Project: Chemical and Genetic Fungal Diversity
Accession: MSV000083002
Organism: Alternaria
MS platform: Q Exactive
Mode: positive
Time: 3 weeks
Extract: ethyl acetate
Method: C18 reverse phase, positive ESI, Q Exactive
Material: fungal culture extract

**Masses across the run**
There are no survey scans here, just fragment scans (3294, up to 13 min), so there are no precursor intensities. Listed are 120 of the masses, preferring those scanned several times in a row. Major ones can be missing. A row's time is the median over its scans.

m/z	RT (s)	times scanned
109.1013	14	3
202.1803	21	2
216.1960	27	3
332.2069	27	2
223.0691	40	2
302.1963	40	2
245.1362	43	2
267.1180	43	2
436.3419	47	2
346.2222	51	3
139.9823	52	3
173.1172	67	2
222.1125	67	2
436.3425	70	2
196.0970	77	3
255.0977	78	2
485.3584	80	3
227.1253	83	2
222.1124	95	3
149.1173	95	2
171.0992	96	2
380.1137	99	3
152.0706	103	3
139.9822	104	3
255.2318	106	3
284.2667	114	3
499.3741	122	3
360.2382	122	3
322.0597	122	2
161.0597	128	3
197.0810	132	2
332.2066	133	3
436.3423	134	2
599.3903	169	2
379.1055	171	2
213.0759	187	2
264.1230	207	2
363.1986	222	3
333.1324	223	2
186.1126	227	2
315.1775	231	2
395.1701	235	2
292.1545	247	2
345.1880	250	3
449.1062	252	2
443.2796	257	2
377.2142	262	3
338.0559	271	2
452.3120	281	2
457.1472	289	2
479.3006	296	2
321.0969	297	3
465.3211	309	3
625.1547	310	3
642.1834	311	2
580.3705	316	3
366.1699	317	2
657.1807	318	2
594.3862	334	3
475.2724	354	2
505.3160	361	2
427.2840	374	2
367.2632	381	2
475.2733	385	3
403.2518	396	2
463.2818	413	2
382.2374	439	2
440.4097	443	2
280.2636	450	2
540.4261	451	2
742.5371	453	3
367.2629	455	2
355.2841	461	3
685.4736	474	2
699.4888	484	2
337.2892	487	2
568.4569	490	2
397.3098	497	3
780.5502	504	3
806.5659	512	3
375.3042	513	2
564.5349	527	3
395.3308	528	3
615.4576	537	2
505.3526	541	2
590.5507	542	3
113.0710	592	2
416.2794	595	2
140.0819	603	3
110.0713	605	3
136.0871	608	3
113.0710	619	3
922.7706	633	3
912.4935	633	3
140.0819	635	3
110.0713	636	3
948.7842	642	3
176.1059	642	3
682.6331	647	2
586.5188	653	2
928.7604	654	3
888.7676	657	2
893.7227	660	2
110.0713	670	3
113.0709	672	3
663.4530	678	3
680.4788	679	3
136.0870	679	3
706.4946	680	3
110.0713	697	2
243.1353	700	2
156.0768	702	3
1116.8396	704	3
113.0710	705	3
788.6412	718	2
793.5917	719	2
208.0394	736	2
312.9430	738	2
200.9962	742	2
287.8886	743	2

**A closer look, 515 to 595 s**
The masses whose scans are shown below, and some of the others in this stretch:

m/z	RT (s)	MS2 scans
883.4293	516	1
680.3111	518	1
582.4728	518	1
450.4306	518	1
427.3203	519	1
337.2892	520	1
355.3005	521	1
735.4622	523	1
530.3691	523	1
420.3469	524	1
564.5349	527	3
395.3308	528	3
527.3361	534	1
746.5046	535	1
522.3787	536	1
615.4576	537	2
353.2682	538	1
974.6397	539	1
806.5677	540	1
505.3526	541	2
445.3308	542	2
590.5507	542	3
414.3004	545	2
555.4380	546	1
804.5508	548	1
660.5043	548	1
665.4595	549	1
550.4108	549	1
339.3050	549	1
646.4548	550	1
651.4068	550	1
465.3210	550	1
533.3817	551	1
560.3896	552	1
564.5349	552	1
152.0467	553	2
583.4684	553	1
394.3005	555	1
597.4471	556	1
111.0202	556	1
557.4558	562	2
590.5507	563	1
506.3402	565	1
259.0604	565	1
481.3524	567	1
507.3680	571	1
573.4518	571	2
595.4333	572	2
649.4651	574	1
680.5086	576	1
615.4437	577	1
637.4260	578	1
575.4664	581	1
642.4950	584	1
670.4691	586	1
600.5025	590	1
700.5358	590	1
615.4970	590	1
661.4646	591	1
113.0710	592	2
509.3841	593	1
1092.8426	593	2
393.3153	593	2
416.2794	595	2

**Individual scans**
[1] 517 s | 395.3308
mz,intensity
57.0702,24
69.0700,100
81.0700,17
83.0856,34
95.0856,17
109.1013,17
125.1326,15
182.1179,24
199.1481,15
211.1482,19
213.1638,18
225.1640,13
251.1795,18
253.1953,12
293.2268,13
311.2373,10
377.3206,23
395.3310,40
Ion formula C28H43O+; adduct and structure open. Confidence 0.99.
Ranked candidates for C28H42O [M+H]+:
- CC(C)C(C)C=CC(C)C1CC=C2C3=C(CCC21C)C1(C)CCC(O)CC1=CC3 (0.31)
- none of these (0.69)
Fragment ions:
- 57.0702 = C4H9+
- 69.0700 = C5H9+
- 81.0700 = C6H9+
- 83.0856 = C6H11+
- 95.0856 = C7H11+
- 109.1013 = C8H13+
- 125.1326 = C9H17+
- 199.1481 = C15H19+ (C13H24O lost)
- 211.1482 = C16H19+ (C12H24O lost)
- 213.1638 = C16H21+ (C12H22O lost)
- 225.1640 = C17H21+ (C11H22O lost)
- 251.1795 = C19H23+ (C9H20O lost)
- 253.1953 = C19H25+ (C9H18O lost)
- 293.2268 = C22H29+ (C6H14O lost)
- 311.2373 = C22H31O+ (C6H12 lost)
- 377.3206 = C28H41+ (H2O lost)
- 395.3310 = precursor

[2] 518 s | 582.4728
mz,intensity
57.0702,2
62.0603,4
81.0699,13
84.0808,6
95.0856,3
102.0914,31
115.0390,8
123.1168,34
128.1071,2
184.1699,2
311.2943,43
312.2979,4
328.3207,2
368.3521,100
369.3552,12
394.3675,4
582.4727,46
Ion formula C34H64NO6+; adduct and structure open. Confidence 0.93.
Fragment ions:
- 81.0699 = C6H9+
- 84.0808 = C5H10N+
- 102.0914 = C5H12NO+
- 115.0390 = C5H7O3+
- 123.1168 = C9H15+
- 311.2943 = C20H39O2+
- 368.3521 = C23H46NO2+
- 394.3675 = C25H48NO2+ (C9H16O4 lost)
- 582.4727 = precursor

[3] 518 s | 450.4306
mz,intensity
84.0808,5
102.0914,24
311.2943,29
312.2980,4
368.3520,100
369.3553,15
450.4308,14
Ion formula C29H56NO2+; adduct and structure open. Confidence 0.97.
Fragment ions:
- 84.0808 = C5H10N+
- 102.0914 = C5H12NO+
- 311.2943 = C20H39O2+ (C9H17N lost)
- 368.3520 = C23H46NO2+ (C6H10 lost)
- 450.4308 = precursor

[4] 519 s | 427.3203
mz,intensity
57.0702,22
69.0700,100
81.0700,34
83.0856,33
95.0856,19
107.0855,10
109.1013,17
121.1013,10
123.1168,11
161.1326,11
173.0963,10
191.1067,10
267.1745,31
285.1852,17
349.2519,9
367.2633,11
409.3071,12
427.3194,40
Level 3: related to the [M+H]+ ion of Ergosterol peroxide, CC(C)C(C)C=CC(C)C1CCC2C1(C)CCC1C23C=CC2(CC(O)CCC12C)OO3, with -H2 (-2.0157 Da). Formula C28H42O3, [M+H]+. The scaffold is a hypothesis.
Fragment ions:
- 57.0702 = C4H9+
- 69.0700 = C5H9+
- 81.0700 = C6H9+
- 83.0856 = C6H11+
- 95.0856 = C7H11+
- 107.0855 = C8H11+
- 109.1013 = C8H13+
- 121.1013 = C9H13+
- 123.1168 = C9H15+
- 161.1326 = C12H17+
- 173.0963 = C12H13O+
- 191.1067 = C12H15O2+
- 267.1745 = C19H23O+ (C9H20O2 lost)
- 427.3194 = precursor

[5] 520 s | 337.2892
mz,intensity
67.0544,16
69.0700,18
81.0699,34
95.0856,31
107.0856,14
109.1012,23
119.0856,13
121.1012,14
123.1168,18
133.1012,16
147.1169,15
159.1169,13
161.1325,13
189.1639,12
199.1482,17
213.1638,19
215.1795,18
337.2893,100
Best ion formula, uncertain: C25H37+. Confidence 0.77.
Fragment ions:
- 67.0544 = C5H7+
- 69.0700 = C5H9+
- 81.0699 = C6H9+
- 95.0856 = C7H11+
- 107.0856 = C8H11+
- 109.1012 = C8H13+
- 119.0856 = C9H11+
- 121.1012 = C9H13+
- 123.1168 = C9H15+
- 133.1012 = C10H13+
- 147.1169 = C11H15+ (C14H22 lost)
- 159.1169 = C12H15+ (C13H22 lost)
- 161.1325 = C12H17+ (C13H20 lost)
- 189.1639 = C14H21+ (C11H16 lost)
- 199.1482 = C15H19+ (C10H18 lost)
- 213.1638 = C16H21+ (C9H16 lost)
- 215.1795 = C16H23+ (C9H14 lost)
- 337.2893 = precursor

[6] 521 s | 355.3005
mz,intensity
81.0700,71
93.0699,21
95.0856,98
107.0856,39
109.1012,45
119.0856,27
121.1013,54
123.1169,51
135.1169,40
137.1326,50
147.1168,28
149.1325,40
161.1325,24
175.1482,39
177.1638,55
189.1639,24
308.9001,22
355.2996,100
Level 3: related to the [M+H-H2O]+ ion of 24(S)-hydroxycholesterol, CC(C)C(O)CCC(C)C1CCC2C3CC=C4CC(O)CCC4(C)C3CCC12C, with -C2H6 (-30.0470 Da). That gives C25H39O+. The link is tentative.
Fragment ions:
- 81.0700 = C6H9+
- 93.0699 = C7H9+
- 95.0856 = C7H11+
- 107.0856 = C8H11+
- 109.1012 = C8H13+
- 119.0856 = C9H11+
- 121.1013 = C9H13+
- 123.1169 = C9H15+
- 135.1169 = C10H15+
- 137.1326 = C10H17+
- 147.1168 = C11H15+
- 149.1325 = C11H17+
- 161.1325 = C12H17+ (C13H22O lost)
- 175.1482 = C13H19+ (C12H20O lost)
- 177.1638 = C13H21+ (C12H18O lost)
- 189.1639 = C14H21+ (C11H18O lost)
- 355.2996 = precursor

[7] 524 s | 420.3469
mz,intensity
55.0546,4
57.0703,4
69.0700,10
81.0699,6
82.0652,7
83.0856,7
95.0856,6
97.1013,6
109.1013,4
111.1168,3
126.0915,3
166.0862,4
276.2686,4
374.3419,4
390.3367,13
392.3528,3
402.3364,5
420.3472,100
Best ion formula, uncertain: C26H46NO3+. Confidence 0.87.
Fragment ions:
- 55.0546 = C4H7+
- 57.0703 = C4H9+
- 69.0700 = C5H9+
- 81.0699 = C6H9+
- 82.0652 = C5H8N+
- 83.0856 = C6H11+
- 95.0856 = C7H11+
- 97.1013 = C7H13+
- 109.1013 = C8H13+
- 111.1168 = C8H15+
- 126.0915 = C7H12NO+
- 166.0862 = C9H12NO2+
- 276.2686 = C19H34N+ (C7H12O3 lost)
- 374.3419 = C25H44NO+ (CH2O2 lost)
- 390.3367 = C25H44NO2+ (CH2O lost)
- 392.3528 = C25H46NO2+ (CO lost)
- 402.3364 = C26H44NO2+ (H2O lost)
- 420.3472 = precursor

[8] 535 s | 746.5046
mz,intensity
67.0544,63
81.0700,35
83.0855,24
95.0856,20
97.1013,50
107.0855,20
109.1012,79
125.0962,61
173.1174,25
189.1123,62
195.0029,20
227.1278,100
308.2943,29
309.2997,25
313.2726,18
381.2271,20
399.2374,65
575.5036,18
Ion formula C39H72NO12+; adduct and structure open. Confidence 0.94.
Fragment ions:
- 67.0544 = C5H7+
- 81.0700 = C6H9+
- 83.0855 = C6H11+
- 95.0856 = C7H11+
- 97.1013 = C7H13+
- 107.0855 = C8H11+
- 109.1012 = C8H13+
- 125.0962 = C8H13O+
- 173.1174 = C9H17O3+
- 189.1123 = C9H17O4+
- 227.1278 = C12H19O4+
- 308.2943 = C20H38NO+
- 381.2271 = C21H33O6+
- 399.2374 = C21H35O7+
- 575.5036 = C37H67O4+ (C2H5NO8 lost)

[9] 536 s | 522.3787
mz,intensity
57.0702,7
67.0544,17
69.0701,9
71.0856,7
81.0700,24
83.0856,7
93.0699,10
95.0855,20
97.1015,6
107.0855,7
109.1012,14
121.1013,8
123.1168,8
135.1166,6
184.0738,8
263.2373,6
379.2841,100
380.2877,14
Best ion formula, uncertain: C30H52NO6+. Confidence 0.71.
Fragment ions:
- 57.0702 = C4H9+
- 67.0544 = C5H7+
- 69.0701 = C5H9+
- 71.0856 = C5H11+
- 81.0700 = C6H9+
- 83.0856 = C6H11+
- 93.0699 = C7H9+
- 95.0855 = C7H11+
- 97.1015 = C7H13+
- 107.0855 = C8H11+
- 109.1012 = C8H13+
- 121.1013 = C9H13+
- 123.1168 = C9H15+
- 135.1166 = C10H15+
- 263.2373 = C18H31O+
- 379.2841 = C23H39O4+ (C7H13NO2 lost)

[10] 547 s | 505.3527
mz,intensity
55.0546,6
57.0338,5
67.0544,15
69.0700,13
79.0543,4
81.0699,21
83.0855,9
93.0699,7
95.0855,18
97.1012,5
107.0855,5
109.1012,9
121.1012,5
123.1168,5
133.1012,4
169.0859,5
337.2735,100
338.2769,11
Best ion formula, uncertain: C30H49O6+. Confidence 0.63.
Fragment ions:
- 55.0546 = C4H7+
- 57.0338 = C3H5O+
- 67.0544 = C5H7+
- 69.0700 = C5H9+
- 81.0699 = C6H9+
- 83.0855 = C6H11+
- 93.0699 = C7H9+
- 95.0855 = C7H11+
- 97.1012 = C7H13+
- 107.0855 = C8H11+
- 109.1012 = C8H13+
- 121.1012 = C9H13+
- 123.1168 = C9H15+
- 169.0859 = C9H13O3+
- 337.2735 = C21H37O3+ (C9H12O3 lost)

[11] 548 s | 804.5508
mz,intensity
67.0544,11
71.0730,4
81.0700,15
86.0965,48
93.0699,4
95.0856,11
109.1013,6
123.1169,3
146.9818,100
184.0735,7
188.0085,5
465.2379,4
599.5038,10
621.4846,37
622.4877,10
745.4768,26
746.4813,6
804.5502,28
A weak lead: PC 36:4, C44H80NO8P, [M+Na]+. Confidence 0.60.
Fragment ions:
- 67.0544 = C5H7+
- 81.0700 = C6H9+
- 86.0965 = C5H12N+
- 95.0856 = C7H11+
- 109.1013 = C8H13+
- 146.9818 = C2H5NaO4P+
- 188.0085 = C4H8NNaO4P+
- 599.5038 = C39H67O4+
- 745.4768 = C41H71NaO8P+ (C3H9N lost)
- 804.5502 = precursor

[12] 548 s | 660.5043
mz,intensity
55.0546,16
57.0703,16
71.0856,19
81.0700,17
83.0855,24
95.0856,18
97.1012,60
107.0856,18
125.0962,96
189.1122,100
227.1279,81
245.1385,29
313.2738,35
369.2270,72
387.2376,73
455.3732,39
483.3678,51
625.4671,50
Best ion formula, uncertain: C36H70NO9+.
Fragment ions:
- 55.0546 = C4H7+
- 57.0703 = C4H9+
- 71.0856 = C5H11+
- 81.0700 = C6H9+
- 83.0855 = C6H11+
- 95.0856 = C7H11+
- 97.1012 = C7H13+
- 107.0856 = C8H11+
- 125.0962 = C8H13O+
- 189.1122 = C9H17O4+
- 227.1279 = C12H19O4+
- 245.1385 = C12H21O5+
- 313.2738 = C19H37O3+
- 387.2376 = C20H35O7+
- 455.3732 = C27H51O5+
- 483.3678 = C28H51O6+ (C8H19NO3 lost)
- 625.4671 = C36H65O8+ (H2O + NH3 lost)

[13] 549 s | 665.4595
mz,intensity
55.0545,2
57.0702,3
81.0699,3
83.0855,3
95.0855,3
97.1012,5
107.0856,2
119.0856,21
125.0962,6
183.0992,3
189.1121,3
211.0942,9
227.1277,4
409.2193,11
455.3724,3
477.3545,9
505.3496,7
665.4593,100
Best ion formula, uncertain: C36H66NaO9+.
Fragment ions:
- 55.0545 = C4H7+
- 57.0702 = C4H9+
- 81.0699 = C6H9+
- 83.0855 = C6H11+
- 95.0855 = C7H11+
- 97.1012 = C7H13+
- 107.0856 = C8H11+
- 119.0856 = C9H11+
- 125.0962 = C8H13O+
- 183.0992 = C8H16NaO3+
- 189.1121 = C9H17O4+
- 211.0942 = C9H16NaO4+
- 227.1277 = C12H19O4+
- 409.2193 = C20H34NaO7+
- 477.3545 = C27H50NaO5+ (C9H16O4 lost)
- 505.3496 = C28H50NaO6+ (C8H16O3 lost)
- 665.4593 = precursor

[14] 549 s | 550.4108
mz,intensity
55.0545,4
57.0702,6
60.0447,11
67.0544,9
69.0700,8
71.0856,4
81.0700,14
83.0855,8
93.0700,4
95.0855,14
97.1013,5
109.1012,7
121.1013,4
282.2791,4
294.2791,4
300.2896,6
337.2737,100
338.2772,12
Formula only (level 4): ion C32H56NO6+; adduct uncertain.
Fragment ions:
- 57.0702 = C4H9+
- 67.0544 = C5H7+
- 69.0700 = C5H9+
- 71.0856 = C5H11+
- 81.0700 = C6H9+
- 83.0855 = C6H11+
- 93.0700 = C7H9+
- 95.0855 = C7H11+
- 97.1013 = C7H13+
- 109.1012 = C8H13+
- 282.2791 = C18H36NO+
- 300.2896 = C18H38NO2+
- 337.2737 = C21H37O3+

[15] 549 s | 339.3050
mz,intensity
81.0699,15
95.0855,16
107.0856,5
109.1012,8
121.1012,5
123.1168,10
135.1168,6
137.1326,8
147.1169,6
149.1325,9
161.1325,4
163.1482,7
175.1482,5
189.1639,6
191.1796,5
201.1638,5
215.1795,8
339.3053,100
Best ion formula, uncertain: C25H39+. Confidence 0.58.
Ranked candidates for C25H42O2 [M+H-2H2O]+:
- CC(=CCCC(C)C1CCC2(C)CC3(O)C(C)CCC3C(C)=CCC12)CO (0.11)
- CC(=CCCC(C)C1(O)CCC(C)=CCC=C(C)CCC=C(C)CC1)CO (0.04)
- none of these (0.85)
Fragment ions:
- 81.0699 = C6H9+
- 95.0855 = C7H11+
- 107.0856 = C8H11+
- 109.1012 = C8H13+
- 121.1012 = C9H13+
- 123.1168 = C9H15+
- 135.1168 = C10H15+
- 137.1326 = C10H17+
- 147.1169 = C11H15+ (C14H24 lost)
- 149.1325 = C11H17+ (C14H22 lost)
- 161.1325 = C12H17+ (C13H22 lost)
- 163.1482 = C12H19+ (C13H20 lost)
- 175.1482 = C13H19+ (C12H20 lost)
- 189.1639 = C14H21+ (C11H18 lost)
- 191.1796 = C14H23+ (C11H16 lost)
- 201.1638 = C15H21+ (C10H18 lost)
- 215.1795 = C16H23+ (C9H16 lost)
- 339.3053 = precursor

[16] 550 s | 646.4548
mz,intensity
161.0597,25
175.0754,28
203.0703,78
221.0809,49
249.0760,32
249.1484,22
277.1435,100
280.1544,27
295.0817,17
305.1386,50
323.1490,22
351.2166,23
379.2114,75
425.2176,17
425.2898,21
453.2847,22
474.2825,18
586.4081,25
Formula: undetermined. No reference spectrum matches.

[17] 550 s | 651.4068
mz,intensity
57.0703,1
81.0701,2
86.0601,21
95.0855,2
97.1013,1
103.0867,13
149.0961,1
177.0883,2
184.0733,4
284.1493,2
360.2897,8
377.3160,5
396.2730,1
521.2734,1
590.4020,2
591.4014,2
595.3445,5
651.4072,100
Precursor loses C4H8 to 595.3445. By mass alone: 149.0961 C10H13O+, 103.0867 C4H11N2O+, 97.1013 C7H13+, 95.0855 C7H11+, 86.0601 C4H8NO+, 81.0701 C6H9+, 57.0703 C4H9+. Formula: undetermined. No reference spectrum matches.

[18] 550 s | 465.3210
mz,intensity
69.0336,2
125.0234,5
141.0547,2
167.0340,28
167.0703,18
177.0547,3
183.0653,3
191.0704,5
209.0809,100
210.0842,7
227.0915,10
Best ion formula, uncertain: C27H45O6+. Confidence 0.88.
Fragment ions:
- 125.0234 = C6H5O3+
- 167.0340 = C8H7O4+
- 167.0703 = C9H11O3+
- 191.0704 = C11H11O3+
- 209.0809 = C11H13O4+
- 227.0915 = C11H15O5+

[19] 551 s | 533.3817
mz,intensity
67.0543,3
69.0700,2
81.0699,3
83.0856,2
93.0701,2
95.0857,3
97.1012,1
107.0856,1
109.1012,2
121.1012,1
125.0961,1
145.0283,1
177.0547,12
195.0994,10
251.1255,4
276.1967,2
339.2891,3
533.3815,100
Best ion formula, uncertain: C30H54NaO6+.
Fragment ions:
- 67.0543 = C5H7+
- 69.0700 = C5H9+
- 81.0699 = C6H9+
- 83.0856 = C6H11+
- 93.0701 = C7H9+
- 95.0857 = C7H11+
- 97.1012 = C7H13+
- 107.0856 = C8H11+
- 109.1012 = C8H13+
- 121.1012 = C9H13+
- 125.0961 = C8H13O+
- 145.0283 = C9H5O2+
- 177.0547 = C10H9O3+
- 195.0994 = C9H16NaO3+
- 251.1255 = C12H20NaO4+
- 339.2891 = C21H39O3+ (C9H15NaO3 lost)
- 533.3815 = precursor

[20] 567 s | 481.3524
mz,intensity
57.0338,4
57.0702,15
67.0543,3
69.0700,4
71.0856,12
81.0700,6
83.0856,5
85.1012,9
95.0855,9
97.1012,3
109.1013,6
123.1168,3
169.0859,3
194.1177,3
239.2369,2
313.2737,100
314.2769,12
Best ion formula, uncertain: C28H49O6+. The call may need more than this one scan. Confidence 0.73.
Fragment ions:
- 57.0702 = C4H9+
- 71.0856 = C5H11+
- 81.0700 = C6H9+
- 83.0856 = C6H11+
- 85.1012 = C6H13+
- 95.0855 = C7H11+
- 109.1013 = C8H13+
- 313.2737 = C19H37O3+ (C9H12O3 lost)

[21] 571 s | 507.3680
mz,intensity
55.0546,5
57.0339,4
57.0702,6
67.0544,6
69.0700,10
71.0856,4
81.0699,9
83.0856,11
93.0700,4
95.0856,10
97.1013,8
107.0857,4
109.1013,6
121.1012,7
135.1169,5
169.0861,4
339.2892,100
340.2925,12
Best ion formula, uncertain: C30H51O6+. Confidence 0.59.
Fragment ions:
- 55.0546 = C4H7+
- 57.0339 = C3H5O+
- 57.0702 = C4H9+
- 67.0544 = C5H7+
- 69.0700 = C5H9+
- 81.0699 = C6H9+
- 83.0856 = C6H11+
- 93.0700 = C7H9+
- 95.0856 = C7H11+
- 97.1013 = C7H13+
- 109.1013 = C8H13+
- 121.1012 = C9H13+
- 135.1169 = C10H15+
- 169.0861 = C9H13O3+
- 339.2892 = C21H39O3+ (C9H12O3 lost)

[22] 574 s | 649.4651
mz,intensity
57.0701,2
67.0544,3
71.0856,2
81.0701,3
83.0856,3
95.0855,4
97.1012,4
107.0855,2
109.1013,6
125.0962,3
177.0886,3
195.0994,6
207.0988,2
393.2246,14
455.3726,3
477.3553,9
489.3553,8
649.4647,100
Ion C36H66NaO8+, likely [M+Na]+ of C36H66O8; structure open. Confidence 0.93.
Fragment ions:
- 57.0701 = C4H9+
- 67.0544 = C5H7+
- 71.0856 = C5H11+
- 81.0701 = C6H9+
- 83.0856 = C6H11+
- 95.0855 = C7H11+
- 97.1012 = C7H13+
- 107.0855 = C8H11+
- 109.1013 = C8H13+
- 125.0962 = C8H13O+
- 177.0886 = C9H14NaO2+
- 195.0994 = C9H16NaO3+
- 207.0988 = C10H16NaO3+
- 393.2246 = C20H34NaO6+
- 455.3726 = C27H51O5+ (C9H15NaO3 lost)
- 477.3553 = C27H50NaO5+ (C9H16O3 lost)
- 489.3553 = C28H50NaO5+ (C8H16O3 lost)
- 649.4647 = precursor

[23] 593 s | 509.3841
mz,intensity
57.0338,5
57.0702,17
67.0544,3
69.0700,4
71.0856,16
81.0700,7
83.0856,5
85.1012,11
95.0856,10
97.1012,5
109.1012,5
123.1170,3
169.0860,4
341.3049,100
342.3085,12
Best ion formula, uncertain: C30H53O6+. Confidence 0.61.
Fragment ions:
- 57.0338 = C3H5O+
- 57.0702 = C4H9+
- 71.0856 = C5H11+
- 81.0700 = C6H9+
- 83.0856 = C6H11+
- 85.1012 = C6H13+
- 95.0856 = C7H11+
- 97.1012 = C7H13+
- 109.1012 = C8H13+
- 341.3049 = C21H41O3+ (C9H12O3 lost)

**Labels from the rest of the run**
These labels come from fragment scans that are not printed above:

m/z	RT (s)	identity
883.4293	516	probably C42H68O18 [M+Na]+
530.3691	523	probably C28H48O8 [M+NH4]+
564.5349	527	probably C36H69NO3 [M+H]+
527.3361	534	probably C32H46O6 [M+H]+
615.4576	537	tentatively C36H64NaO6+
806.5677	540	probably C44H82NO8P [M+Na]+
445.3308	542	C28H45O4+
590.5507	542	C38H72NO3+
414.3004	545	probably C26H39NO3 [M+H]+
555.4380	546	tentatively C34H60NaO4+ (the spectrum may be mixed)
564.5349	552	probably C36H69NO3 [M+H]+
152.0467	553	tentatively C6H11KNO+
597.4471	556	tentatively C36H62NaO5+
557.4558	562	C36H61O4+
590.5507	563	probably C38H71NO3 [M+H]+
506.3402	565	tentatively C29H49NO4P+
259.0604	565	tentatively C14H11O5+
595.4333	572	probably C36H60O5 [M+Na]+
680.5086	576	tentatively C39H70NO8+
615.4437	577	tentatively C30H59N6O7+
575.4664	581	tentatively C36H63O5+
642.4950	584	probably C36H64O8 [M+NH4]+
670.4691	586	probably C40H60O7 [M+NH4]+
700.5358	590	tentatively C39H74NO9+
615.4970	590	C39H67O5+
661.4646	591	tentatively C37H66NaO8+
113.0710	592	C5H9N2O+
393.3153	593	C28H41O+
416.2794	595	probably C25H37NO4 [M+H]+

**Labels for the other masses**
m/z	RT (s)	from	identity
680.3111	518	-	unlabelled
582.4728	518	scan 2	C34H64NO6+
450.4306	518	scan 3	C29H56NO2+
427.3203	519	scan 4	probably C28H42O3 [M+H]+
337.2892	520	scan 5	tentatively C25H37+
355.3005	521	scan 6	C25H39O+
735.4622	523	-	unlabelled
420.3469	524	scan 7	tentatively C26H46NO3+
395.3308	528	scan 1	C28H43O+
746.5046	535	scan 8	C39H72NO12+
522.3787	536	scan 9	tentatively C30H52NO6+
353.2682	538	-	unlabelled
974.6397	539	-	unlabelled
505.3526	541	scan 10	tentatively C30H49O6+
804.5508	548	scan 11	tentatively PC 36:4, C44H80NO8P [M+Na]+
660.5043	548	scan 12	tentatively C36H70NO9+
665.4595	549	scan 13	tentatively C36H66NaO9+
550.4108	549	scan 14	C32H56NO6+
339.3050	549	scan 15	tentatively C25H39+
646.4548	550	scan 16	unlabelled
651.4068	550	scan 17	unlabelled
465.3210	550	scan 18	tentatively C27H45O6+
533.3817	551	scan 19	tentatively C30H54NaO6+
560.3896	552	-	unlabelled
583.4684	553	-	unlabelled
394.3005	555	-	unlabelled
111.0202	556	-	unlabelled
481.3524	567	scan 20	tentatively C28H49O6+
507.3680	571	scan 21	tentatively C30H51O6+
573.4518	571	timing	probably [M+H]+ of the molecule that gives 595.4333 (C36H60O5)
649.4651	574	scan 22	probably C36H66O8 [M+Na]+
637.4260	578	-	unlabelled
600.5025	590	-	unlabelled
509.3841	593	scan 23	tentatively C30H53O6+
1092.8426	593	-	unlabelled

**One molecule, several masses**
- At 572 s, 2 masses probably come from one molecule, C36H60O5: 595.4333 [M+Na]+ and 573.4518 [M+H]+.